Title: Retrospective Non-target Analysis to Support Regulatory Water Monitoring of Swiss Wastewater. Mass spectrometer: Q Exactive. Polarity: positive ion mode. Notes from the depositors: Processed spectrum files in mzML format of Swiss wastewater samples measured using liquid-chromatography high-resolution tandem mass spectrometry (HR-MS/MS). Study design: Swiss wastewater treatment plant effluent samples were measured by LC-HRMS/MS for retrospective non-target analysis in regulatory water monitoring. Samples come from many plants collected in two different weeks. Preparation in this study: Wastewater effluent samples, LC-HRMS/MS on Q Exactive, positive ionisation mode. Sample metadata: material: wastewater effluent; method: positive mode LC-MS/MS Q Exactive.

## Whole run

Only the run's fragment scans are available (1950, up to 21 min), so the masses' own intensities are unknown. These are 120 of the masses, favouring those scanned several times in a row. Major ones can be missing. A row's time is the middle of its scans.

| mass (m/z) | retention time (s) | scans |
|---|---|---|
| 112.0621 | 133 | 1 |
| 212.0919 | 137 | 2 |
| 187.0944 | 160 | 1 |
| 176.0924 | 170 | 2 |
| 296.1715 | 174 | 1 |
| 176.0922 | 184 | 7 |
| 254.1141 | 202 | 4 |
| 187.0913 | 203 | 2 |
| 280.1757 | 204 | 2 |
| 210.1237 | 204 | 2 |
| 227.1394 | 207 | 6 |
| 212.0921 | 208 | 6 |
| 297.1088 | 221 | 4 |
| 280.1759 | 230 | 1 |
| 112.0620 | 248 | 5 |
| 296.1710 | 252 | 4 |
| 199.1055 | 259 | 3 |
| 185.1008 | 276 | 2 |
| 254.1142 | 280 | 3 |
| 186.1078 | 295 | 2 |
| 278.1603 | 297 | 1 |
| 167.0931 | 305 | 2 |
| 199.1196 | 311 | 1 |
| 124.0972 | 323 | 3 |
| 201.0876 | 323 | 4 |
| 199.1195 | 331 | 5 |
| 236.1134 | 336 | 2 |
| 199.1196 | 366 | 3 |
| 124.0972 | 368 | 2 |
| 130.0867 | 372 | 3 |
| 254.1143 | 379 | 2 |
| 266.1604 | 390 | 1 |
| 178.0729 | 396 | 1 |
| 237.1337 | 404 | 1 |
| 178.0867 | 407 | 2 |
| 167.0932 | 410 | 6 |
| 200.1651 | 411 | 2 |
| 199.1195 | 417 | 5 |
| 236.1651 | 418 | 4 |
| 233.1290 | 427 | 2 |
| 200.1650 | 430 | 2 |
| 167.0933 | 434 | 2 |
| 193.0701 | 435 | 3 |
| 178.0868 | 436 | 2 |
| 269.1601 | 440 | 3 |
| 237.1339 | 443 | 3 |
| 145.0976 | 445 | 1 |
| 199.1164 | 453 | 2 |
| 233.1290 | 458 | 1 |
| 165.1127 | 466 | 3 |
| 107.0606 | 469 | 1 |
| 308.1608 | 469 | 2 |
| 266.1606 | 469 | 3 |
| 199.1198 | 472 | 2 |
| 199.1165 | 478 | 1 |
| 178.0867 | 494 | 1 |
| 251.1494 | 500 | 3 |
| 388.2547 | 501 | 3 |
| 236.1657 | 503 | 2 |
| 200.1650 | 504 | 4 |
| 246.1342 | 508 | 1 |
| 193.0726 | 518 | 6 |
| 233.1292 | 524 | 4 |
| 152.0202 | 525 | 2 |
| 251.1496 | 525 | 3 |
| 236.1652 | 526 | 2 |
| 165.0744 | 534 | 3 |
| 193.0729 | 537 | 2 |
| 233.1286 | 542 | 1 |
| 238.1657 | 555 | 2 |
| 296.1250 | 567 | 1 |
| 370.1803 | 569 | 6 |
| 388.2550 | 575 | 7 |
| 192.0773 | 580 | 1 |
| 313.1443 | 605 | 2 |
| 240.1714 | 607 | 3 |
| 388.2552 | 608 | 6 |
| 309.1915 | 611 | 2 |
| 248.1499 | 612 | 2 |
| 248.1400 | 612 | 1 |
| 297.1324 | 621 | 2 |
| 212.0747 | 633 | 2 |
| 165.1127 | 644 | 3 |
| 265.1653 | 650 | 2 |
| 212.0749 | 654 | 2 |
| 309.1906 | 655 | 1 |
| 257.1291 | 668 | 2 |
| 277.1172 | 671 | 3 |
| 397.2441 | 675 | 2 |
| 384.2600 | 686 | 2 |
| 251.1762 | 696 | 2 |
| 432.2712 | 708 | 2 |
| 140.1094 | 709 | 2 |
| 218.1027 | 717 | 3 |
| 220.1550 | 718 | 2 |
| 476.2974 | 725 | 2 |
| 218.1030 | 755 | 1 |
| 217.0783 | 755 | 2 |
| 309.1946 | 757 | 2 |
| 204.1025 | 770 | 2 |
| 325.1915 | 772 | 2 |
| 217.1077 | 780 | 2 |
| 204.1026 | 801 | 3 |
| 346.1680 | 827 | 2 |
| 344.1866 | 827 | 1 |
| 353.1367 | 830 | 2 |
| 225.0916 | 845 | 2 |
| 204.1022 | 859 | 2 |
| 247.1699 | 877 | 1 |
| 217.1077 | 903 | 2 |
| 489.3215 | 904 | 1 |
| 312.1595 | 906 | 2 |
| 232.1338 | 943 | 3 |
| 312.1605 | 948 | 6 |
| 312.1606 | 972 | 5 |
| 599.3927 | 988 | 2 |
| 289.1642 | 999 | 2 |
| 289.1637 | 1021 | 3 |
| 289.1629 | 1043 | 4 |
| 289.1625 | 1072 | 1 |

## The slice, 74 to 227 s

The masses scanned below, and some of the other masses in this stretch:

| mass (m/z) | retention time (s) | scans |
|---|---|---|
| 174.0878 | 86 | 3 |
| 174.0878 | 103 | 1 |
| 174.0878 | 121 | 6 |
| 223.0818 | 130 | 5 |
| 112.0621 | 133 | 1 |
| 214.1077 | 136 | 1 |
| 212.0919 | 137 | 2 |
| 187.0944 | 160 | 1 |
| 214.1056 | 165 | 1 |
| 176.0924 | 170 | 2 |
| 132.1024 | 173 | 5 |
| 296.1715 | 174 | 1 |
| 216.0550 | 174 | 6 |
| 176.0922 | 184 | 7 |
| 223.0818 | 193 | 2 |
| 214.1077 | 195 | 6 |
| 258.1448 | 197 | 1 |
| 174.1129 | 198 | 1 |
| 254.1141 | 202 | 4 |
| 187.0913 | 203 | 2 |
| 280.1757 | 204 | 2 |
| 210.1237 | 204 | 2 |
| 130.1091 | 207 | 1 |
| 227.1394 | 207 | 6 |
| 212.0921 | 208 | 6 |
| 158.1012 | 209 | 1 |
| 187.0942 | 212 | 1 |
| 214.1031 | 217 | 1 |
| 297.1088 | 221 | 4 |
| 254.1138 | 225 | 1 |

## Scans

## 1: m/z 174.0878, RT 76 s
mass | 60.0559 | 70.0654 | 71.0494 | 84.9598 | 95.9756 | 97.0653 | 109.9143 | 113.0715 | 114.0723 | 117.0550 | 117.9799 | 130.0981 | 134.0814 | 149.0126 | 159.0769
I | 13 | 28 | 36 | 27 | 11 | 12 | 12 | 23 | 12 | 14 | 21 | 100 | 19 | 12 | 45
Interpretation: Tentative composition C6H12N3O3+.
Ranked candidates for C6H11N3O3 [M+H]+:
  0.33 2-oxoarginine, N=C(N)NCCCC(=O)C(=O)O
  0.67 other
Annotated peaks:
  70.0654 C4H8N+ loss of C2H4N2O3
  71.0494 C4H7O+ loss of C2H5N3O2
  113.0715 C5H9N2O+ loss of CH3NO2
  117.0550 C5H9O3+ loss of CH3N3
  130.0981 C5H12N3O+ loss of CO2
  134.0814 C5H12NO3+ loss of CN2

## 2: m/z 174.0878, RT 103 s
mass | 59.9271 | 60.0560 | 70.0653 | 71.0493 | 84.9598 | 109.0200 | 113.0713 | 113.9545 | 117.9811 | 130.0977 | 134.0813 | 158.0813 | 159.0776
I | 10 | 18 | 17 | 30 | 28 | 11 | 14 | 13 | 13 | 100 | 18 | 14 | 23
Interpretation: Tentative composition C6H12N3O3+.
Ranked candidates for C6H11N3O3 [M+H]+:
  0.33 2-oxoarginine, N=C(N)NCCCC(=O)C(=O)O
  0.67 other
Annotated peaks:
  70.0653 C4H8N+ loss of C2H4N2O3
  71.0493 C4H7O+ loss of C2H5N3O2
  113.0713 C5H9N2O+ loss of CH3NO2
  130.0977 C5H12N3O+ loss of CO2
  134.0813 C5H12NO3+ loss of CN2

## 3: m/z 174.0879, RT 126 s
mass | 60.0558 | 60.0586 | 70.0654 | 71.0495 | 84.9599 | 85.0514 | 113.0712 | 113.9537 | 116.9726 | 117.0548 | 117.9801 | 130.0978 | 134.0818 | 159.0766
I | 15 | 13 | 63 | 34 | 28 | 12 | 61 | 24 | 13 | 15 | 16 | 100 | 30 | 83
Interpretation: Tentative composition C6H12N3O3+.
Ranked candidates for C6H11N3O3 [M+H]+:
  0.33 2-oxoarginine, N=C(N)NCCCC(=O)C(=O)O
  0.67 other
Annotated peaks:
  70.0654 C4H8N+ loss of C2H4N2O3
  71.0495 C4H7O+ loss of C2H5N3O2
  113.0712 C5H9N2O+ loss of CH3NO2
  117.0548 C5H9O3+ loss of CH3N3
  130.0978 C5H12N3O+ loss of CO2
  134.0818 C5H12NO3+ loss of CN2

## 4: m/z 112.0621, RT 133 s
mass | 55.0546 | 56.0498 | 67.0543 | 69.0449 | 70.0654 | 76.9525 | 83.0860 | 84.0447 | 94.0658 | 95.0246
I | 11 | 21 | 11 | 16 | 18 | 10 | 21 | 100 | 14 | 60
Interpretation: The ion is C3H6N5+.

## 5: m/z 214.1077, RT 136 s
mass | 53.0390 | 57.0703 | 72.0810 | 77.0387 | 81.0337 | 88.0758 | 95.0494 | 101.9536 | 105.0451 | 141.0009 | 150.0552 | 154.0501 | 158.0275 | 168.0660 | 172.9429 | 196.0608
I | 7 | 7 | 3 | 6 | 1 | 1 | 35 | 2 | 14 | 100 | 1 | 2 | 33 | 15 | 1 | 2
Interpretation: Neutral losses: C2H6O to 168.0660. Fragments with one fitting formula: 168.0660 C8H10NO3+, 105.0451 C6H5N2+, 95.0494 C6H7O+, 77.0387 C6H5+, 57.0703 C4H9+, 53.0390 C4H5+.

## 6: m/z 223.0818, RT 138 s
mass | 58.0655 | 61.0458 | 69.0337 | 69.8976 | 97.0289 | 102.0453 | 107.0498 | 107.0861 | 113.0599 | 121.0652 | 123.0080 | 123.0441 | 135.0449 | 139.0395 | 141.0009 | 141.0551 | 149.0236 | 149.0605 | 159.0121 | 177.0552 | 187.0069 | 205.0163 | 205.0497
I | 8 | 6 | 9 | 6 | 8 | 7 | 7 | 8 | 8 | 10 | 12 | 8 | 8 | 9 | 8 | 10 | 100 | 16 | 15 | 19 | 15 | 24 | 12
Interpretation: Fragments with one fitting formula: 113.0599 C6H9O2+, 69.0337 C4H5O+, 58.0655 C3H8N+.

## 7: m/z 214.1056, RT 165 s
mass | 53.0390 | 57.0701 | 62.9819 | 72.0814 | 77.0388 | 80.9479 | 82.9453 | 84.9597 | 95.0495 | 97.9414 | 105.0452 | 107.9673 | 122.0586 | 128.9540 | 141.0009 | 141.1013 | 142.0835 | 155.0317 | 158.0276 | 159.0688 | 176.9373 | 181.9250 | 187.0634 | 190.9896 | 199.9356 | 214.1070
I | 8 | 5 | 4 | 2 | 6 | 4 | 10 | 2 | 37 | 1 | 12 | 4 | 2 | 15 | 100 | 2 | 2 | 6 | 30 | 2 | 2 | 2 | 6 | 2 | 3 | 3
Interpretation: Fragments with one fitting formula: 105.0452 C6H5N2+, 77.0388 C6H5+, 57.0701 C4H9+.

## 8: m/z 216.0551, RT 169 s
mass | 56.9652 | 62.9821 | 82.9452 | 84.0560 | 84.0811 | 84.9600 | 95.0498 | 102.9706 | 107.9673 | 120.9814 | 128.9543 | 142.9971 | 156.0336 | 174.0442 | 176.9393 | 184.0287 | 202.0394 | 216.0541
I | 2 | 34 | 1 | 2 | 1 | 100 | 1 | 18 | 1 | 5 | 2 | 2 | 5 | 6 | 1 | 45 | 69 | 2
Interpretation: Reads as calcium adduct ion (CaC7H14NO4+).

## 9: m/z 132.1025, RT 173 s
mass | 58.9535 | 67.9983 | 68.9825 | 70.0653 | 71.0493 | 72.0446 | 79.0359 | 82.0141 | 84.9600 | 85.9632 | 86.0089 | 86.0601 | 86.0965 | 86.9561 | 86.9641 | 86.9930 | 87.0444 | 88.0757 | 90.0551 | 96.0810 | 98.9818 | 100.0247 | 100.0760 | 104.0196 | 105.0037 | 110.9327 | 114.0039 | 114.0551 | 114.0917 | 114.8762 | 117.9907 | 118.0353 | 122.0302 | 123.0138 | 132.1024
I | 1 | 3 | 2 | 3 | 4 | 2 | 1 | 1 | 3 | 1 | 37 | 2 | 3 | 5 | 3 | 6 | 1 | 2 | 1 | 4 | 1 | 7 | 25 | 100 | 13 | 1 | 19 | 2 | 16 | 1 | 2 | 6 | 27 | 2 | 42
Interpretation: Likely formula C6H13NO2 ([M+H]+, ion C6H14NO2+). Some main peaks are unassigned, so the spectrum may be mixed.

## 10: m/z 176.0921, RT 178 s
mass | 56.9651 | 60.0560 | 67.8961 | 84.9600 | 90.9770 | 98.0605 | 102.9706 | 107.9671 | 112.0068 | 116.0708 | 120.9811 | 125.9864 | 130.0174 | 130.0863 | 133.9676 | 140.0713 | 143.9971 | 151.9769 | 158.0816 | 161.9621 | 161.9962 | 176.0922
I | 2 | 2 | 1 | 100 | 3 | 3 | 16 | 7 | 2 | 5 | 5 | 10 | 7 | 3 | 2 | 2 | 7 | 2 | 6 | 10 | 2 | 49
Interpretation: Tentative composition C7H14NO4+. The call may need more than this one scan. Some main peaks are unassigned, so the spectrum may be mixed.

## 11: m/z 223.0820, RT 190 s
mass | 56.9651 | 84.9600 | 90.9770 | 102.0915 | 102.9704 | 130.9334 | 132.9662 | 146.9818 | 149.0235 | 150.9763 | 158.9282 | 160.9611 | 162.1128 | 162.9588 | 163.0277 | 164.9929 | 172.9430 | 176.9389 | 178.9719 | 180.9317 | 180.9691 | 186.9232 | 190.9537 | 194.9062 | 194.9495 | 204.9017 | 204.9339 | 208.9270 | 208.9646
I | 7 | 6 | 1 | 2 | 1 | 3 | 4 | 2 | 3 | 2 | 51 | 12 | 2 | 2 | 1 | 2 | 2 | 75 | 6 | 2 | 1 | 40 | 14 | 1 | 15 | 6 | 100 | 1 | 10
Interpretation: Reads as inorganic or metal-containing ion.

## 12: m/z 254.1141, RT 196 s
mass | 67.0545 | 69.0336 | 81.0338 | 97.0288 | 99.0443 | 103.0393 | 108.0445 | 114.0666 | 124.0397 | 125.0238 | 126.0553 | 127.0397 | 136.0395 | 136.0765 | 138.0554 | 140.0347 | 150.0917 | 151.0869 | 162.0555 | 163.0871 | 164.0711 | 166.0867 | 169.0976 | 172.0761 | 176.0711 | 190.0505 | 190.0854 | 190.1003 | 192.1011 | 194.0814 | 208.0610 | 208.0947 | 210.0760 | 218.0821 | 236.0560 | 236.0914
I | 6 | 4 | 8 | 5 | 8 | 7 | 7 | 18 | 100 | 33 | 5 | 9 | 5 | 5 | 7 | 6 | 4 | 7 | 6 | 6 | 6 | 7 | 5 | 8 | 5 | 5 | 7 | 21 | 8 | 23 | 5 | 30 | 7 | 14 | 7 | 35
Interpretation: Fragments with one fitting formula: 166.0867 C9H12NO2+, 151.0869 C8H11N2O+, 140.0347 C6H6NO3+, 138.0554 C7H8NO2+, 127.0397 C6H7O3+, 125.0238 C6H5O3+, 124.0397 C6H6NO2+, 114.0666 C4H8N3O+, 108.0445 C6H6NO+, 103.0393 C4H7O3+, 99.0443 C5H7O2+, 81.0338 C5H5O+, 67.0545 C5H7+.

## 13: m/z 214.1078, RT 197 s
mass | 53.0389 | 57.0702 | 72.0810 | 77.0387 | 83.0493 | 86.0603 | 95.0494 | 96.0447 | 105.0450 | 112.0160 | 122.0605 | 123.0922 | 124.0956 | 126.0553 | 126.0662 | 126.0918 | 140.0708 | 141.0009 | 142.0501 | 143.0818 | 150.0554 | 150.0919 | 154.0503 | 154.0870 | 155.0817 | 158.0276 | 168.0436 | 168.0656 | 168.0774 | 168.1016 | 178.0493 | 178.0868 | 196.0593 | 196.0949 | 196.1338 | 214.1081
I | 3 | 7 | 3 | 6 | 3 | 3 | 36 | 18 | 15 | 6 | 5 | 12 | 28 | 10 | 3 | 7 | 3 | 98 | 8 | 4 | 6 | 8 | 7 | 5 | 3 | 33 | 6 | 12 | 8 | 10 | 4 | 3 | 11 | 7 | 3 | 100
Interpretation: Tentative composition C10H16NO4+. The call may need more than this one scan.

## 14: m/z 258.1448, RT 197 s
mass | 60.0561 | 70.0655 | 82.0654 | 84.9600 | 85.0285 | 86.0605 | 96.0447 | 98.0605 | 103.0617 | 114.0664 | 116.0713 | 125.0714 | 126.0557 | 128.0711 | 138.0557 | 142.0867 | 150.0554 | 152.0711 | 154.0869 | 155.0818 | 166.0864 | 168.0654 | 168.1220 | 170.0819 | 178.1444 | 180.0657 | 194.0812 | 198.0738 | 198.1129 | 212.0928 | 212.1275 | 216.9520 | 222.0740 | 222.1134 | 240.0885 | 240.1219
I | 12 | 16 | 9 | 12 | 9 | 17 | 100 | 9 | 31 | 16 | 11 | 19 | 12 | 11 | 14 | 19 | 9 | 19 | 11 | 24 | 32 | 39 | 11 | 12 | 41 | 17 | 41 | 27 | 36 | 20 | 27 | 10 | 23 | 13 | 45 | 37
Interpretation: Fragments with one fitting formula: 170.0819 C8H12NO3+, 155.0818 C7H11N2O2+, 154.0869 C8H12NO2+, 152.0711 C8H10NO2+, 142.0867 C7H12NO2+, 138.0557 C7H8NO2+, 128.0711 C6H10NO2+, 126.0557 C6H8NO2+, 125.0714 C6H9N2O+, 116.0713 C5H10NO2+, 114.0664 C4H8N3O+, 98.0605 C5H8NO+, 96.0447 C5H6NO+, 86.0605 C4H8NO+, 85.0285 C4H5O2+, 82.0654 C5H8N+, 70.0655 C4H8N+.

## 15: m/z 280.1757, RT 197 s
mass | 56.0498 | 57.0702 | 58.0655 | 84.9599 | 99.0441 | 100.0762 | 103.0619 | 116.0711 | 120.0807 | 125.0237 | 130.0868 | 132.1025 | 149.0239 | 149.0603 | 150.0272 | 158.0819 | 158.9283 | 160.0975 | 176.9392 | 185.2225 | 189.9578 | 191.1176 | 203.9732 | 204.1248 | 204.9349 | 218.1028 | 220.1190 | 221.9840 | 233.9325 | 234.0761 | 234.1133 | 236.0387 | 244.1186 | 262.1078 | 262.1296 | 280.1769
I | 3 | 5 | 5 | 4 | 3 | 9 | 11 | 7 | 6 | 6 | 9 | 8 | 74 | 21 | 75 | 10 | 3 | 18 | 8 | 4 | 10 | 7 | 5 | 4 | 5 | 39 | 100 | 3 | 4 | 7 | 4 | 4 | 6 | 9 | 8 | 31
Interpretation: Fragments with one fitting formula: 160.0975 C7H14NO3+, 132.1025 C6H14NO2+, 130.0868 C6H12NO2+, 116.0711 C5H10NO2+, 100.0762 C5H10NO+, 57.0702 C4H9+.

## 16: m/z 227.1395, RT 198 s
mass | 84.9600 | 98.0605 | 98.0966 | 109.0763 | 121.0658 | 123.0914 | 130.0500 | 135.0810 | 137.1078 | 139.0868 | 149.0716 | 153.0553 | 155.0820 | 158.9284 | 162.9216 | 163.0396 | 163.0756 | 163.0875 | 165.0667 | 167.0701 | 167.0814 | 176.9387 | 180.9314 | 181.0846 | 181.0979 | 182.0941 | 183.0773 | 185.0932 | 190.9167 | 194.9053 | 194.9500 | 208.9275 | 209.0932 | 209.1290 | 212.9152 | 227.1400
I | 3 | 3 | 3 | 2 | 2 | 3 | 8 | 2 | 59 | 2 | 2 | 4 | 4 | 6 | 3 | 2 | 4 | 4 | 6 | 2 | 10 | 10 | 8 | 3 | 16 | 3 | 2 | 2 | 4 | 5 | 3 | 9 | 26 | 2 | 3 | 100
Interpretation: Tentative composition C11H19N2O3+. This ion alone may not settle the call.
Annotated peaks:
  98.0605 C5H8NO+ loss of C6H11NO2
  98.0966 C6H12N+ loss of C5H7NO3
  121.0658 C8H9O+ loss of C3H10N2O2
  123.0914 C7H11N2+ loss of C4H8O3
  130.0500 C5H8NO3+ loss of C6H11N
  137.1078 C8H13N2+ loss of C3H6O3
  139.0868 C7H11N2O+ loss of C4H8O2
  153.0553 C8H9O3+ loss of C3H10N2
  155.0820 C7H11N2O2+ loss of C4H8O
  163.0756 C10H11O2+
  163.0875 C9H11N2O+
  165.0667 C8H9N2O2+
  167.0701 C9H11O3+ loss of C2H8N2
  167.0814 C8H11N2O2+ loss of C3H8O
  181.0979 C9H13N2O2+ loss of C2H6O
  183.0773 C8H11N2O3+ loss of C3H8
  185.0932 C8H13N2O3+ loss of C3H6
  227.1400 C11H19N2O3+ (precursor)

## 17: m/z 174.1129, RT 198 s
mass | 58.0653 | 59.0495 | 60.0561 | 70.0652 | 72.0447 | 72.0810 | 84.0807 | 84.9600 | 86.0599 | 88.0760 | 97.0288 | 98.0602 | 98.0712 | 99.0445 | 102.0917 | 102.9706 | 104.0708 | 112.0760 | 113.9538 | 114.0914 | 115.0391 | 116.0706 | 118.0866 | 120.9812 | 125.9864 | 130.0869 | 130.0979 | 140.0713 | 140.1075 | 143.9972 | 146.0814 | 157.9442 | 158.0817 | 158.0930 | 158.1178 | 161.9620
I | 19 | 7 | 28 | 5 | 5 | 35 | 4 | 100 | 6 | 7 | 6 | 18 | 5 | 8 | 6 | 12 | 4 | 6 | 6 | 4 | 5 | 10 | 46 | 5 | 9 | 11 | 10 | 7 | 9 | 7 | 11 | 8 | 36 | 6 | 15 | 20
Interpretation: Likely formula C8H15NO3 ([M+H]+, ion C8H16NO3+).
Annotated peaks:
  58.0653 C3H8N+ loss of C5H8O3
  59.0495 C3H7O+ loss of C5H9NO2
  70.0652 C4H8N+ loss of C4H8O3
  72.0447 C3H6NO+ loss of C5H10O2
  72.0810 C4H10N+ loss of C4H6O3
  84.0807 C5H10N+ loss of C3H6O3
  86.0599 C4H8NO+ loss of C4H8O2
  88.0760 C4H10NO+ loss of C4H6O2
  97.0288 C5H5O2+
  98.0602 C5H8NO+ loss of C3H8O2
  99.0445 C5H7O2+ loss of C3H9NO
  102.0917 C5H12NO+ loss of C3H4O2
  104.0708 C4H10NO2+ loss of C4H6O
  112.0760 C6H10NO+ loss of C2H6O2
  114.0914 C6H12NO+ loss of C2H4O2
  115.0391 C5H7O3+ loss of C3H9N
  116.0706 C5H10NO2+ loss of C3H6O
  118.0866 C5H12NO2+ loss of C3H4O
  130.0869 C6H12NO2+ loss of C2H4O
  140.0713 C7H10NO2+
  146.0814 C6H12NO3+ loss of C2H4
  158.0817 C7H12NO3+ loss of CH4

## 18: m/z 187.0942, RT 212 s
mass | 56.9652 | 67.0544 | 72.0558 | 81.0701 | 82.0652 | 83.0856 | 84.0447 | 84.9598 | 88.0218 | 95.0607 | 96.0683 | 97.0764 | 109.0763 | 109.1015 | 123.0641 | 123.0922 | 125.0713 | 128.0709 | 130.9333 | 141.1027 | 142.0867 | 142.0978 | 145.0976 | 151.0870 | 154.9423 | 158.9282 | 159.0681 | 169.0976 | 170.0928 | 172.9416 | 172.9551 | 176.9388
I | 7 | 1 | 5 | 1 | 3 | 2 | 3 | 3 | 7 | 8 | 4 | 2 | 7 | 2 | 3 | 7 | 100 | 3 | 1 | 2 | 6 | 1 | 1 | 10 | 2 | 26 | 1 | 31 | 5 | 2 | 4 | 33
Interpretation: Fragments with one fitting formula: 142.0867 C7H12NO2+, 125.0713 C6H9N2O+, 123.0922 C7H11N2+, 109.0763 C6H9N2+, 95.0607 C5H7N2+.

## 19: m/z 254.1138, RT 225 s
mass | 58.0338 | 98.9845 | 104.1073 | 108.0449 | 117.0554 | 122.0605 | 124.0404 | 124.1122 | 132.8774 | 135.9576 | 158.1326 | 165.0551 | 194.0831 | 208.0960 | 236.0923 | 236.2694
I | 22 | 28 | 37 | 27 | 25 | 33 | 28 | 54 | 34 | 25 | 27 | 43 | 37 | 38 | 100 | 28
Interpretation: Fragments with one fitting formula: 124.1122 C8H14N+, 122.0605 C7H8NO+, 117.0554 C5H9O3+, 108.0449 C6H6NO+, 104.1073 C5H14NO+.

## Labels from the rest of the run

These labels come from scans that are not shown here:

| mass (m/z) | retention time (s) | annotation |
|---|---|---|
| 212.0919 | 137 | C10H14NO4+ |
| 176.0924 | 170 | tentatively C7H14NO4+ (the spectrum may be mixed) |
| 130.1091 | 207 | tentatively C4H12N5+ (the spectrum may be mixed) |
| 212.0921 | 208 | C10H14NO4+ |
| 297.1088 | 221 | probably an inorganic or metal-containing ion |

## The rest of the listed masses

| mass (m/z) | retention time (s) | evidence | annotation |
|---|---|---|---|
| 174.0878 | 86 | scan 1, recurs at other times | tentatively C6H12N3O3+ (perhaps background, or a peak's tail) |
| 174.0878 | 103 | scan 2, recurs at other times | tentatively C6H12N3O3+ (perhaps background, or a peak's tail) |
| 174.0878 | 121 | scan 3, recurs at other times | tentatively C6H12N3O3+ (perhaps background, or a peak's tail) |
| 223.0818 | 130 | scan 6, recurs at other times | no label (perhaps background, or a peak's tail) |
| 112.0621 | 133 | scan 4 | probably C3H6N5+ |
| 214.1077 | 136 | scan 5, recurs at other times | no label (perhaps background, or a peak's tail) |
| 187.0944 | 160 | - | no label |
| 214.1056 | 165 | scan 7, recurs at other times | no label (perhaps background, or a peak's tail) |
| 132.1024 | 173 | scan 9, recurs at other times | probably C6H13NO2 [M+H]+ (the spectrum may be mixed) (perhaps background, or a peak's tail) |
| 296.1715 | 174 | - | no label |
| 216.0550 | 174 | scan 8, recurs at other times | probably a calcium adduct ion (perhaps background, or a peak's tail) |
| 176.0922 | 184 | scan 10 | tentatively C7H14NO4+ (the spectrum may be mixed) |
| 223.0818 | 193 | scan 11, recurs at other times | probably an inorganic or metal-containing ion (perhaps background, or a peak's tail) |
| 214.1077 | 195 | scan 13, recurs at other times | tentatively C10H16NO4+ (perhaps background, or a peak's tail) |
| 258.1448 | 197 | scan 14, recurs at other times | no label (perhaps background, or a peak's tail) |
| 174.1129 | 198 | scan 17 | probably C8H15NO3 [M+H]+ |
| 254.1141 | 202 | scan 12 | no label |
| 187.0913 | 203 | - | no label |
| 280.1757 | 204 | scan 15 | no label |
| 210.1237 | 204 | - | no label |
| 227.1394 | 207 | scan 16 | tentatively C11H19N2O3+ |
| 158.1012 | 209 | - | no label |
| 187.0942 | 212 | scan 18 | no label |
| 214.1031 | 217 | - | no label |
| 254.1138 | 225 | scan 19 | no label |